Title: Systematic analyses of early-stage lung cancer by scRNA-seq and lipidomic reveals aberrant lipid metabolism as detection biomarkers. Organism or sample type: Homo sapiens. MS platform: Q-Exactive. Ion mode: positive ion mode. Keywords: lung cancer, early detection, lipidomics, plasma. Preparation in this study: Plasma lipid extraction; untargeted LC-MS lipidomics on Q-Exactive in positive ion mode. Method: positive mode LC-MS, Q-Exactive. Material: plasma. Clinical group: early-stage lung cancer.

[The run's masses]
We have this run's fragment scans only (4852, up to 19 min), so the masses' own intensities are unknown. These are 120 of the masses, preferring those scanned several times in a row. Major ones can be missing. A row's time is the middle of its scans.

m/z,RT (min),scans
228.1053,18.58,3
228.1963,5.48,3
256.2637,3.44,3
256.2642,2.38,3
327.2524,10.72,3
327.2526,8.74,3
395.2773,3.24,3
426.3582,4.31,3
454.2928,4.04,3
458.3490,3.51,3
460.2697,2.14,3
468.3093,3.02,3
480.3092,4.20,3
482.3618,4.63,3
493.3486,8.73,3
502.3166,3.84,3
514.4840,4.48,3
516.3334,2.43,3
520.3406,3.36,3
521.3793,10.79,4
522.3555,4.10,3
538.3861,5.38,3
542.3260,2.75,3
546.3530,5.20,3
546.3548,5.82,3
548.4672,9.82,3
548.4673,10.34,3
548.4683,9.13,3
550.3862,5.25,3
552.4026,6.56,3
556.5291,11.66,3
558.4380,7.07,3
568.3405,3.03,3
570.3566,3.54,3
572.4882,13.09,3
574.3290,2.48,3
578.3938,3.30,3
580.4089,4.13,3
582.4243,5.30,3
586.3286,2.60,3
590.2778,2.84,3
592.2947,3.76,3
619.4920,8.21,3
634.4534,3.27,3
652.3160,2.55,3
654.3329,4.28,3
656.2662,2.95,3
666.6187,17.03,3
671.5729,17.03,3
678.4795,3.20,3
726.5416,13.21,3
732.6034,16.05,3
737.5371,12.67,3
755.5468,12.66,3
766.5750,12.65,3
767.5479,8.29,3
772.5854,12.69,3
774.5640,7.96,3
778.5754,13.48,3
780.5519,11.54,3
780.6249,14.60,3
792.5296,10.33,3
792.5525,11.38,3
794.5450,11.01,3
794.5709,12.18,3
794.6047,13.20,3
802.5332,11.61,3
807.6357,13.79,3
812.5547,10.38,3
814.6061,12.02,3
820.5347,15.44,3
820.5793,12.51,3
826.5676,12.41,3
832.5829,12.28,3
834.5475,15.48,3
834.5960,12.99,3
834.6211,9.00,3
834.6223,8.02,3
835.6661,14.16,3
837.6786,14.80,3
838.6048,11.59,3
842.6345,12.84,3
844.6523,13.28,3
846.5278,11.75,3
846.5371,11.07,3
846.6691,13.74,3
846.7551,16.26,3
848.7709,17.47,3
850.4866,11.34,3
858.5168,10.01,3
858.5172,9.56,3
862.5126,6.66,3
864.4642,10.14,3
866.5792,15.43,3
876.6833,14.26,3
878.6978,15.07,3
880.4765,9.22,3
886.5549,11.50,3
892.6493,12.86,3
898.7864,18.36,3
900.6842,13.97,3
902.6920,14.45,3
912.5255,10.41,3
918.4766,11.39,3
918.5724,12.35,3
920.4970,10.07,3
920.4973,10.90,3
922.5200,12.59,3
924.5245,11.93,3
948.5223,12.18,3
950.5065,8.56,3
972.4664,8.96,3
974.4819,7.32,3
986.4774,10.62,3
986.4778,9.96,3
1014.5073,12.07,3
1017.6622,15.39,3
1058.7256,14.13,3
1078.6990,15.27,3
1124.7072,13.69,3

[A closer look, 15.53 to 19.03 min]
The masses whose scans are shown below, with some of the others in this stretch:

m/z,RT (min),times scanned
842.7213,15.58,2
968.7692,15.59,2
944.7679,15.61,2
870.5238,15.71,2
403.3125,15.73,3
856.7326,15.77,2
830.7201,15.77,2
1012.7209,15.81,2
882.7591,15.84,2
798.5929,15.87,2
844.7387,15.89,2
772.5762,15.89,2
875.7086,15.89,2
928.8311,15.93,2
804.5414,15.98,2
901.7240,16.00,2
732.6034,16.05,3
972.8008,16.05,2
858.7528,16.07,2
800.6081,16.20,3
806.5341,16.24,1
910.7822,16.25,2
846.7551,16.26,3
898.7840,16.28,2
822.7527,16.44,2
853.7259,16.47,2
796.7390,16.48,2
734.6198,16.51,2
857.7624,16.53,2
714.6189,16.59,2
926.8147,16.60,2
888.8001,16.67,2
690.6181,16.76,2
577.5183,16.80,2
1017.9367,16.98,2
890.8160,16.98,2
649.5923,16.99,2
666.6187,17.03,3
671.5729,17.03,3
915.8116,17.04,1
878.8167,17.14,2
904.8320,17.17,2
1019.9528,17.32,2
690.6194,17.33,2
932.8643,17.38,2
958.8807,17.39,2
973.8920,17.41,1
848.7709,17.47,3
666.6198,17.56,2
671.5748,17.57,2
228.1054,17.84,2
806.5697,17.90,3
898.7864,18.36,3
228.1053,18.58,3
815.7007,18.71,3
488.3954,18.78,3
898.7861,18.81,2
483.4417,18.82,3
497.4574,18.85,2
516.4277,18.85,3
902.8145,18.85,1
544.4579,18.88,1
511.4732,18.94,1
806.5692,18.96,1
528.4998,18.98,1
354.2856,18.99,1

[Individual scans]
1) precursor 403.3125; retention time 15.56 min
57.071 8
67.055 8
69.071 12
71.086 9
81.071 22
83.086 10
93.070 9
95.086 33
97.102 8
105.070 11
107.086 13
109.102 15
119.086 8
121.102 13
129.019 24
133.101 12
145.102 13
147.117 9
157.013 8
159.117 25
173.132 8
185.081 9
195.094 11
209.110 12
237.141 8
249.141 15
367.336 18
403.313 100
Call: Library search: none. Formula: undetermined. Precursor loses HCl to 367.336. By mass alone: 159.117 C12H15+, 147.117 C11H15+, 145.102 C11H13+, 133.101 C10H13+, 121.102 C9H13+, 119.086 C9H11+, 109.102 C8H13+, 107.086 C8H11+, 105.070 C8H9+, 97.102 C7H13+, 95.086 C7H11+, 93.070 C7H9+, 83.086 C6H11+, 81.071 C6H9+, 71.086 C5H11+, 69.071 C5H9+, 67.055 C5H7+, 57.071 C4H9+.

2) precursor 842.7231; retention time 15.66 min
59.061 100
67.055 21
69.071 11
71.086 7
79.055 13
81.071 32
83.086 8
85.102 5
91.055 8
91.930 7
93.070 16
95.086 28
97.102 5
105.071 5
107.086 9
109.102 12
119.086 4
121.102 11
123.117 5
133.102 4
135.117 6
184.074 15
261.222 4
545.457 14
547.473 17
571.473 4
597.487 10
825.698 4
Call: Best ion formula, uncertain: C53H96NO6+. Confidence 0.81.
Peak assignments: 67.055 = C5H7+; 69.071 = C5H9+; 71.086 = C5H11+; 79.055 = C6H7+; 81.071 = C6H9+; 83.086 = C6H11+; 85.102 = C6H13+; 91.055 = C7H7+; 93.070 = C7H9+; 95.086 = C7H11+; 97.102 = C7H13+; 105.071 = C8H9+; 107.086 = C8H11+; 109.102 = C8H13+; 121.102 = C9H13+; 123.117 = C9H15+; 135.117 = C10H15+; 261.222 = C18H29O+; 545.457 = C35H61O4+; 547.473 = C35H63O4+; 597.487 = C39H65O4+; 825.698 = C53H93O6+ (loss of NH3)

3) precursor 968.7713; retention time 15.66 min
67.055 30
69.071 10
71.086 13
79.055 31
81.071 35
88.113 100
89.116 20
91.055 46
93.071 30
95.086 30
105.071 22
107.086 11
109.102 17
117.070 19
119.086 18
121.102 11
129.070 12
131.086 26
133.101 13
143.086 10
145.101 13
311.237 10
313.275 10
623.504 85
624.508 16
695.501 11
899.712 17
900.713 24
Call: The ion is C63H102NO6+. Confidence 0.95. Likely class: Glycerolipids. This scan alone may not settle the call.
Peak assignments: 67.055 = C5H7+; 69.071 = C5H9+; 71.086 = C5H11+; 79.055 = C6H7+; 81.071 = C6H9+; 91.055 = C7H7+; 93.071 = C7H9+; 95.086 = C7H11+; 105.071 = C8H9+; 107.086 = C8H11+; 109.102 = C8H13+; 117.070 = C9H9+; 119.086 = C9H11+; 121.102 = C9H13+; 129.070 = C10H9+; 131.086 = C10H11+; 133.101 = C10H13+; 143.086 = C11H11+; 145.101 = C11H13+; 311.237 = C22H31O+; 313.275 = C19H37O3+; 623.504 = C41H67O4+; 899.712 = C59H95O6+ (loss of C4H7N); 900.713 = C58H94NO6+ (loss of C5H8)

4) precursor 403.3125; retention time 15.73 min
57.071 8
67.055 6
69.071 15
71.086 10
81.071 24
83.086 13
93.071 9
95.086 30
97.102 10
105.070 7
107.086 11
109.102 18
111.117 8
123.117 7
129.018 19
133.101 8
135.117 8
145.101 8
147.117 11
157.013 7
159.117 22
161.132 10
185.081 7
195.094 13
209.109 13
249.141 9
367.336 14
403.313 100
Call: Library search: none. Formula candidates: C28H39N2+, score 0.11. Precursor loses HCl to 367.336. By mass alone: 147.117 C11H15+, 123.117 C9H15+, 111.117 C8H15+, 109.102 C8H13+, 107.086 C8H11+, 105.070 C8H9+, 97.102 C7H13+, 95.086 C7H11+, 93.071 C7H9+, 83.086 C6H11+, 81.071 C6H9+, 71.086 C5H11+, 69.071 C5H9+, 67.055 C5H7+, 57.071 C4H9+.

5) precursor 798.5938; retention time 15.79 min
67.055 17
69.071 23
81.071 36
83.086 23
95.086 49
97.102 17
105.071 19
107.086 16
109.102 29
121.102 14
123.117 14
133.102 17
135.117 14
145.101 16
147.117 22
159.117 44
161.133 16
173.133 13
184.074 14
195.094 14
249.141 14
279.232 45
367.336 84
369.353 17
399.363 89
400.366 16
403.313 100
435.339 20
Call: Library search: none. Formula: undetermined. By mass alone: 159.117 C12H15+, 147.117 C11H15+, 145.101 C11H13+, 135.117 C10H15+, 133.102 C10H13+, 123.117 C9H15+, 121.102 C9H13+, 109.102 C8H13+, 107.086 C8H11+, 105.071 C8H9+, 97.102 C7H13+, 95.086 C7H11+, 83.086 C6H11+, 81.071 C6H9+, 69.071 C5H9+, 67.055 C5H7+.

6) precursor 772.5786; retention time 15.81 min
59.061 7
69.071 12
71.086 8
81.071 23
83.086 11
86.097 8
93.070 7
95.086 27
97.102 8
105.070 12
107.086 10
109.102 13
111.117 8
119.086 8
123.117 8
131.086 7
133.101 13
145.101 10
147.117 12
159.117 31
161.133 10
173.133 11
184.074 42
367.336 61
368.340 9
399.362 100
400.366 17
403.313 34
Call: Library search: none. Formula: undetermined. By mass alone: 131.086 C10H11+, 123.117 C9H15+, 119.086 C9H11+, 111.117 C8H15+, 109.102 C8H13+, 107.086 C8H11+, 105.070 C8H9+, 97.102 C7H13+, 95.086 C7H11+, 93.070 C7H9+, 86.097 C5H12N+, 83.086 C6H11+, 81.071 C6H9+, 71.086 C5H11+, 69.071 C5H9+, 59.061 C2H7N2+.

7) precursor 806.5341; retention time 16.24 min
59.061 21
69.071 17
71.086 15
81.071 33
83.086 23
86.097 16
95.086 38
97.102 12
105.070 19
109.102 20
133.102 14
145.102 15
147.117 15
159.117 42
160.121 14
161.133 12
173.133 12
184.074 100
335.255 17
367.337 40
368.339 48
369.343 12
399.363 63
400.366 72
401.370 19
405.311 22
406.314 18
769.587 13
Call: A weak lead: PS O-39:7, C45H76NO9P, [M+H]+. Confidence 0.58.
Peak assignments: 69.071 = C5H9+; 71.086 = C5H11+; 81.071 = C6H9+; 83.086 = C6H11+; 86.097 = C5H12N+; 95.086 = C7H11+; 97.102 = C7H13+; 105.070 = C8H9+; 109.102 = C8H13+; 133.102 = C10H13+; 145.102 = C11H13+; 147.117 = C11H15+; 159.117 = C12H15+; 161.133 = C12H17+; 173.133 = C13H17+; 367.337 = C27H43+; 399.363 = C28H47O+; 406.314 = C28H40NO+

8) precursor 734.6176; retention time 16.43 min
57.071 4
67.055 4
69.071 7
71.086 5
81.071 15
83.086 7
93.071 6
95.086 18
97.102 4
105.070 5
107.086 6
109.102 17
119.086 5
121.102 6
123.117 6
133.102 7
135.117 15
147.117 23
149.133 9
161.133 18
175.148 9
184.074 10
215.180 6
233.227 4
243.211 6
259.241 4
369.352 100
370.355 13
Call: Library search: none. Formula: undetermined. By mass alone: 149.133 C11H17+, 147.117 C11H15+, 135.117 C10H15+, 133.102 C10H13+, 123.117 C9H15+, 121.102 C9H13+, 119.086 C9H11+, 109.102 C8H13+, 107.086 C8H11+, 95.086 C7H11+, 93.071 C7H9+, 83.086 C6H11+, 81.071 C6H9+, 69.071 C5H9+.

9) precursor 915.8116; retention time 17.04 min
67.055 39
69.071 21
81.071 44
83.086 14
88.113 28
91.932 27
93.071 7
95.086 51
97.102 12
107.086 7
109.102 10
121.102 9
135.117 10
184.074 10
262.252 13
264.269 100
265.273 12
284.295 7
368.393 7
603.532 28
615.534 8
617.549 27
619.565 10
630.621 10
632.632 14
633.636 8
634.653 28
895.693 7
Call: The ion is C57H107N2O6+. This ion alone may not settle the call. Confidence 0.93.
Peak assignments: 67.055 = C5H7+; 69.071 = C5H9+; 81.071 = C6H9+; 83.086 = C6H11+; 88.113 = C5H14N+; 93.071 = C7H9+; 95.086 = C7H11+; 97.102 = C7H13+; 107.086 = C8H11+; 109.102 = C8H13+; 121.102 = C9H13+; 135.117 = C10H15+; 264.269 = C18H34N+; 284.295 = C18H38NO+; 368.393 = C24H50NO+; 603.532 = C34H71N2O6+; 630.621 = C42H80NO2+; 632.632 = C42H82NO2+; 634.653 = C42H84NO2+

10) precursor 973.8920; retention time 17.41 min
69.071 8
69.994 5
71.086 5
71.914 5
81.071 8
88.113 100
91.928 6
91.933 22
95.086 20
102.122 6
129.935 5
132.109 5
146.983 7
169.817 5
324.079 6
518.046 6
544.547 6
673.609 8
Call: The ion is C61H117N2O6+. This ion alone may not settle the call. Confidence 0.95.
Peak assignments: 69.071 = C5H9+; 69.994 = C2NO2+; 71.086 = C5H11+; 81.071 = C6H9+; 88.113 = C5H14N+; 95.086 = C7H11+; 544.547 = C37H70NO+; 673.609 = C39H81N2O6+

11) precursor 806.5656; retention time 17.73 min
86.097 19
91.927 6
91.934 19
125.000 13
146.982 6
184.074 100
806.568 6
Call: C46H81NO8P+; most likely C46H80NO8P as [M+H]+. No structure assigned. This scan alone may not settle the call. Confidence 0.79.
Peak assignments: 86.097 = C5H12N+; 125.000 = C2H6O4P+; 806.568 = C46H81NO8P+ (precursor)

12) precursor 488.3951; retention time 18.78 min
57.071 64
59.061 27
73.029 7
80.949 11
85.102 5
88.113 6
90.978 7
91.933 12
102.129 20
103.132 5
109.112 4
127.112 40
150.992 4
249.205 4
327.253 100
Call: The ion is C27H54NO6+. Confidence 1.00. Likely class: Glycerolipids.
Peak assignments: 57.071 = C4H9+; 73.029 = C3H5O2+; 85.102 = C6H13+; 127.112 = C8H15O+; 249.205 = C13H29O4+; 327.253 = C19H35O4+

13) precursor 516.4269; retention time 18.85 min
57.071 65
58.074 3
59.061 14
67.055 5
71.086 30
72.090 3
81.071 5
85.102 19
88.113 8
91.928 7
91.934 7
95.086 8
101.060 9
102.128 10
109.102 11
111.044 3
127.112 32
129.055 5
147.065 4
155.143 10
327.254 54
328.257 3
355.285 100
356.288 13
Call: C29H58NO6+; most likely C29H54O6 as [M+NH4]+. No structure assigned. Confidence 0.95.
Peak assignments: 57.071 = C4H9+; 67.055 = C5H7+; 71.086 = C5H11+; 81.071 = C6H9+; 85.102 = C6H13+; 95.086 = C7H11+; 101.060 = C5H9O2+; 109.102 = C8H13+; 127.112 = C8H15O+; 129.055 = C6H9O3+; 147.065 = C6H11O4+; 155.143 = C10H19O+; 327.254 = C19H35O4+; 355.285 = C21H39O4+

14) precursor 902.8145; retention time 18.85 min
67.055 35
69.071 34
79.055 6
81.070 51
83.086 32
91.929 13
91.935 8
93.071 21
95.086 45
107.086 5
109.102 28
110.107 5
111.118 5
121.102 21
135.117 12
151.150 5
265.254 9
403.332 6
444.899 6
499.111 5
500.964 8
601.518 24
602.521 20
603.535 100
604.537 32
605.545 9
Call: The ion is C57H108NO6+. Confidence 1.00.
Peak assignments: 67.055 = C5H7+; 69.071 = C5H9+; 79.055 = C6H7+; 81.070 = C6H9+; 83.086 = C6H11+; 93.071 = C7H9+; 95.086 = C7H11+; 107.086 = C8H11+; 109.102 = C8H13+; 111.118 = C8H15+; 121.102 = C9H13+; 135.117 = C10H15+; 151.150 = C11H19+; 265.254 = C18H33O+; 601.518 = C39H69O4+; 602.521 = C38H68NO4+; 603.535 = C39H71O4+

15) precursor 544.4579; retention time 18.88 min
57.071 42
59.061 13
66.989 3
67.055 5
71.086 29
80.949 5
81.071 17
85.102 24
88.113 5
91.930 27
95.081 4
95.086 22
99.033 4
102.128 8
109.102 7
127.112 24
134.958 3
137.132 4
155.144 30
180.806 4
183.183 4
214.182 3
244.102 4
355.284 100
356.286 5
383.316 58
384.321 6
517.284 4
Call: C31H62NO6+; most likely C31H58O6 as [M+NH4]+. No structure assigned. Confidence 0.98.
Peak assignments: 57.071 = C4H9+; 67.055 = C5H7+; 71.086 = C5H11+; 81.071 = C6H9+; 85.102 = C6H13+; 95.086 = C7H11+; 109.102 = C8H13+; 127.112 = C8H15O+; 137.132 = C10H17+; 155.144 = C10H19O+; 355.284 = C21H39O4+; 383.316 = C23H43O4+

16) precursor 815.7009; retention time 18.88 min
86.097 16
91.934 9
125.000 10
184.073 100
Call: sphingomyelin; SM 42:1;O2; C47H95N2O6P; [M+H]+.
Peak assignments: 86.097 = C5H12N+; 125.000 = C2H6O4P+

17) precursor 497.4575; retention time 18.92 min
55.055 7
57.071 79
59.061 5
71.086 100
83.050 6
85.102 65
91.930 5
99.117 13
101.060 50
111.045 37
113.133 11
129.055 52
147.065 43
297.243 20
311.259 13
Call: The ion is C31H61O4+. Confidence 0.98. Likely class: Fatty Acyls.
Peak assignments: 55.055 = C4H7+; 57.071 = C4H9+; 71.086 = C5H11+; 83.050 = C5H7O+; 85.102 = C6H13+; 99.117 = C7H15+; 101.060 = C5H9O2+; 111.045 = C6H7O2+; 113.133 = C8H17+; 129.055 = C6H9O3+; 147.065 = C6H11O4+; 297.243 = C18H33O3+; 311.259 = C19H35O3+

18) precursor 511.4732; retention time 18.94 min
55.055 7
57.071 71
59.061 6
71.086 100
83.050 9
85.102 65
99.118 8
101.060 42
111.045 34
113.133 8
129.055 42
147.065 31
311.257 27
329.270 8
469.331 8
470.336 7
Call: The ion is C32H63O4+. Confidence 0.99.
Peak assignments: 55.055 = C4H7+; 57.071 = C4H9+; 71.086 = C5H11+; 83.050 = C5H7O+; 85.102 = C6H13+; 99.118 = C7H15+; 101.060 = C5H9O2+; 111.045 = C6H7O2+; 113.133 = C8H17+; 129.055 = C6H9O3+; 147.065 = C6H11O4+; 311.257 = C19H35O3+; 329.270 = C19H37O4+

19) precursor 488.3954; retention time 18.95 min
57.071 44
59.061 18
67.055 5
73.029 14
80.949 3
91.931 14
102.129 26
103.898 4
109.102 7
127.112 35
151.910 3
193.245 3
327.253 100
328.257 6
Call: The ion is C27H54NO6+. Confidence 1.00. Likely class: Glycerolipids.
Peak assignments: 57.071 = C4H9+; 67.055 = C5H7+; 73.029 = C3H5O2+; 109.102 = C8H13+; 127.112 = C8H15O+; 327.253 = C19H35O4+

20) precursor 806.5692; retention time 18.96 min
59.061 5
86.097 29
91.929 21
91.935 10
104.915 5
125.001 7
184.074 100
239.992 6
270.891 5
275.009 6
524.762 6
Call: phosphatidylcholine; PC 38:6; C46H80NO8P; [M+H]+.
Peak assignments: 86.097 = C5H12N+; 125.001 = C2H6O4P+; 239.992 = C5H7NO8P+

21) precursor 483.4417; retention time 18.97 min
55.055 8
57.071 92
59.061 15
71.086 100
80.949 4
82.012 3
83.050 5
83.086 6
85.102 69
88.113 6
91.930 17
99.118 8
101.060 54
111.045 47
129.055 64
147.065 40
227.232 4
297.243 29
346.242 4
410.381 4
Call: C30H59O4+; most likely C30H58O4 as [M+H]+. No structure assigned. Confidence 0.98. Likely class: Fatty Acyls.
Structure candidates for C30H58O4 [M+H]+, most likely first: bis(10-methylundecyl) hexanedioate, CC(C)CCCCCCCCCOC(=O)CCCCC(=O)OCCCCCCCCCC(C)C, p=24%; didodecyl hexanedioate, CCCCCCCCCCCCOC(=O)CCCCC(=O)OCCCCCCCCCCCC, p=9%; bis(2-ethyldecyl) hexanedioate, CCCCCCCCC(CC)COC(=O)CCCCC(=O)OCC(CC)CCCCCCCC, p=5%; bis(2-butyloctyl) hexanedioate, CCCCCCC(CCCC)COC(=O)CCCCC(=O)OCC(CCCC)CCCCCC, p=4%; something else, p=58%
Peak assignments: 55.055 = C4H7+; 57.071 = C4H9+; 71.086 = C5H11+; 83.050 = C5H7O+; 83.086 = C6H11+; 85.102 = C6H13+; 99.118 = C7H15+; 101.060 = C5H9O2+; 111.045 = C6H7O2+; 129.055 = C6H9O3+; 147.065 = C6H11O4+; 297.243 = C18H33O3+

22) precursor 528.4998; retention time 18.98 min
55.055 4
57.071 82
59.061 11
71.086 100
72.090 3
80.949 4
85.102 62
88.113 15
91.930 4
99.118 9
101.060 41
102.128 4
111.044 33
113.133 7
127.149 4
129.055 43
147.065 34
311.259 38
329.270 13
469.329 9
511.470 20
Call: The ion is C32H66NO4+. Confidence 1.00.
Peak assignments: 57.071 = C4H9+; 71.086 = C5H11+; 85.102 = C6H13+; 99.118 = C7H15+; 101.060 = C5H9O2+; 111.044 = C6H7O2+; 113.133 = C8H17+; 129.055 = C6H9O3+; 147.065 = C6H11O4+; 329.270 = C19H37O4+

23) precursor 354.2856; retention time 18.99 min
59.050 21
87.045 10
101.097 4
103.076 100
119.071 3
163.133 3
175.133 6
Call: C17H40NO6+; most likely C17H36O6 as [M+NH4]+. No structure assigned. Confidence 0.95.
Structure candidates for C17H36O6 [M+NH4]+, most likely first: CCCCOCCOCCOCOCCOCCOCCCC, p=42%; something else, p=58%
Peak assignments: 59.050 = C3H7O+; 87.045 = C4H7O2+; 103.076 = C5H11O2+; 175.133 = C9H19O3+

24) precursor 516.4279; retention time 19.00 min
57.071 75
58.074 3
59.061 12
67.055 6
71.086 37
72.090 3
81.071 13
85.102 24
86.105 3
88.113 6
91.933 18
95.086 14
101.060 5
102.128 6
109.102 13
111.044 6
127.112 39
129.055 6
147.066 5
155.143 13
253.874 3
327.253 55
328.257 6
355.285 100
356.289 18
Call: C29H58NO6+; most likely C29H54O6 as [M+NH4]+. No structure assigned. Confidence 0.96. Likely class: Glycerolipids.
Peak assignments: 57.071 = C4H9+; 67.055 = C5H7+; 71.086 = C5H11+; 81.071 = C6H9+; 85.102 = C6H13+; 95.086 = C7H11+; 101.060 = C5H9O2+; 109.102 = C8H13+; 111.044 = C6H7O2+; 127.112 = C8H15O+; 129.055 = C6H9O3+; 147.066 = C6H11O4+; 155.143 = C10H19O+; 327.253 = C19H35O4+; 355.285 = C21H39O4+

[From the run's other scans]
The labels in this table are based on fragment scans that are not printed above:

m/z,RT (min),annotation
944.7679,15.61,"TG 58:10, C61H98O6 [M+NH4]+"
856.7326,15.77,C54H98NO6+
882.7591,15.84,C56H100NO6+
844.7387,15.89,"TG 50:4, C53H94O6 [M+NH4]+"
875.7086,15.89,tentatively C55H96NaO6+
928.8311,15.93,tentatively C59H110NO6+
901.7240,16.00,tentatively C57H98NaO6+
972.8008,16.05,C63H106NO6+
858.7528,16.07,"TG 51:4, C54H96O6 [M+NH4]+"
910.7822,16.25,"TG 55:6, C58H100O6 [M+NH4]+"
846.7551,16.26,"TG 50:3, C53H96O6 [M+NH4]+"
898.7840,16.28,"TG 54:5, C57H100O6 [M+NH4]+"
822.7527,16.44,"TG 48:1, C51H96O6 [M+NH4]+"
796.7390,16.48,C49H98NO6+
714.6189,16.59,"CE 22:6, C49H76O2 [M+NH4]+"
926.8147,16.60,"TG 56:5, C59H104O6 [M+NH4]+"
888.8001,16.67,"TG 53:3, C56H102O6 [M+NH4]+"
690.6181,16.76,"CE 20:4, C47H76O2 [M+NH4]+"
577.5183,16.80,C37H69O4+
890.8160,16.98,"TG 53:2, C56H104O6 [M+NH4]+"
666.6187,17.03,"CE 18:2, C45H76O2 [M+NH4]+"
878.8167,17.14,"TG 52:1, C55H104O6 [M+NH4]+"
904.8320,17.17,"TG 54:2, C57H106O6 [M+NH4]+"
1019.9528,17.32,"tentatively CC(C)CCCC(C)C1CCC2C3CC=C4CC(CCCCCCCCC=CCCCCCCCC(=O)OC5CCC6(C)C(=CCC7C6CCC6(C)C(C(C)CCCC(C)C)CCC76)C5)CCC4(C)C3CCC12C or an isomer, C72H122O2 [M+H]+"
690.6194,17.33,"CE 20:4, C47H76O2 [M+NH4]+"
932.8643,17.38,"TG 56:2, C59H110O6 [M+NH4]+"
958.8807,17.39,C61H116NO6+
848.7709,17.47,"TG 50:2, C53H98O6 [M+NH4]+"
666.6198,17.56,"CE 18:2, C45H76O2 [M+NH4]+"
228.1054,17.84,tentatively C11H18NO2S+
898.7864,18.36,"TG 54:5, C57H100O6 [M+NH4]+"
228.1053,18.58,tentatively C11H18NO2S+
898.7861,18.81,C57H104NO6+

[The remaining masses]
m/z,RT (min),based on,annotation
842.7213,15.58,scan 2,tentatively C53H96NO6+
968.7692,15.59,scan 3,probably C63H102NO6+
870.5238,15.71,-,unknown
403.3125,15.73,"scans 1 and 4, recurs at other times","unknown (perhaps background, or a peak's tail)"
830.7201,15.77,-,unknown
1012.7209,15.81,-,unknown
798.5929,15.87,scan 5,unknown
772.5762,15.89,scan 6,unknown
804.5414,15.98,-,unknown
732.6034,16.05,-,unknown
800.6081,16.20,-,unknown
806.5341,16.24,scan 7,"tentatively PS O-39:7, C45H76NO9P [M+H]+"
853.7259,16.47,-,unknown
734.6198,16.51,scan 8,unknown
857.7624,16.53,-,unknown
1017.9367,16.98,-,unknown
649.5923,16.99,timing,probably [M+H]+ of the molecule that gives 666.6187 (CE 18:2)
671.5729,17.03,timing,probably [M+Na]+ of the molecule that gives 666.6187 (CE 18:2)
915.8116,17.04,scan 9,probably C57H107N2O6+
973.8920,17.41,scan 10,probably C61H117N2O6+
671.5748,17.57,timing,probably [M+Na]+ of the molecule that gives 666.6198 (CE 18:2)
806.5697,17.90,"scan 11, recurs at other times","probably C46H80NO8P [M+H]+ (perhaps background, or a peak's tail)"
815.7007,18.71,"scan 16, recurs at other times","SM 42:1;O2, C47H95N2O6P [M+H]+ (perhaps background, or a peak's tail)"
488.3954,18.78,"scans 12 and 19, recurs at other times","C27H54NO6+ (perhaps background, or a peak's tail)"
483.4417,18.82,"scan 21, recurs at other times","probably C30H58O4 [M+H]+ (perhaps background, or a peak's tail)"
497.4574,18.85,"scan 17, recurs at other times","C31H61O4+ (perhaps background, or a peak's tail)"
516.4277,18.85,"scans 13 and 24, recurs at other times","probably C29H54O6 [M+NH4]+ (perhaps background, or a peak's tail)"
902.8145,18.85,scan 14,C57H108NO6+
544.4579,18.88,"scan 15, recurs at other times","probably C31H58O6 [M+NH4]+ (perhaps background, or a peak's tail)"
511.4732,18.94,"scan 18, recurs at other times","C32H63O4+ (perhaps background, or a peak's tail)"
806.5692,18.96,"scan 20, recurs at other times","PC 38:6, C46H80NO8P [M+H]+ (perhaps background, or a peak's tail)"
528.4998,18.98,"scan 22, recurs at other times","C32H66NO4+ (perhaps background, or a peak's tail)"
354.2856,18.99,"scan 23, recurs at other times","probably C17H36O6 [M+NH4]+ (perhaps background, or a peak's tail)"

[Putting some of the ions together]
- At 17.03 min, 3 masses probably come from one molecule, CE 18:2 (C45H76O2): 666.6187 [M+NH4]+, 649.5923 [M+H]+ and 671.5729 [M+Na]+.
- At 17.56 min, 2 masses probably come from one molecule, CE 18:2 (C45H76O2): 666.6198 [M+NH4]+ and 671.5748 [M+Na]+.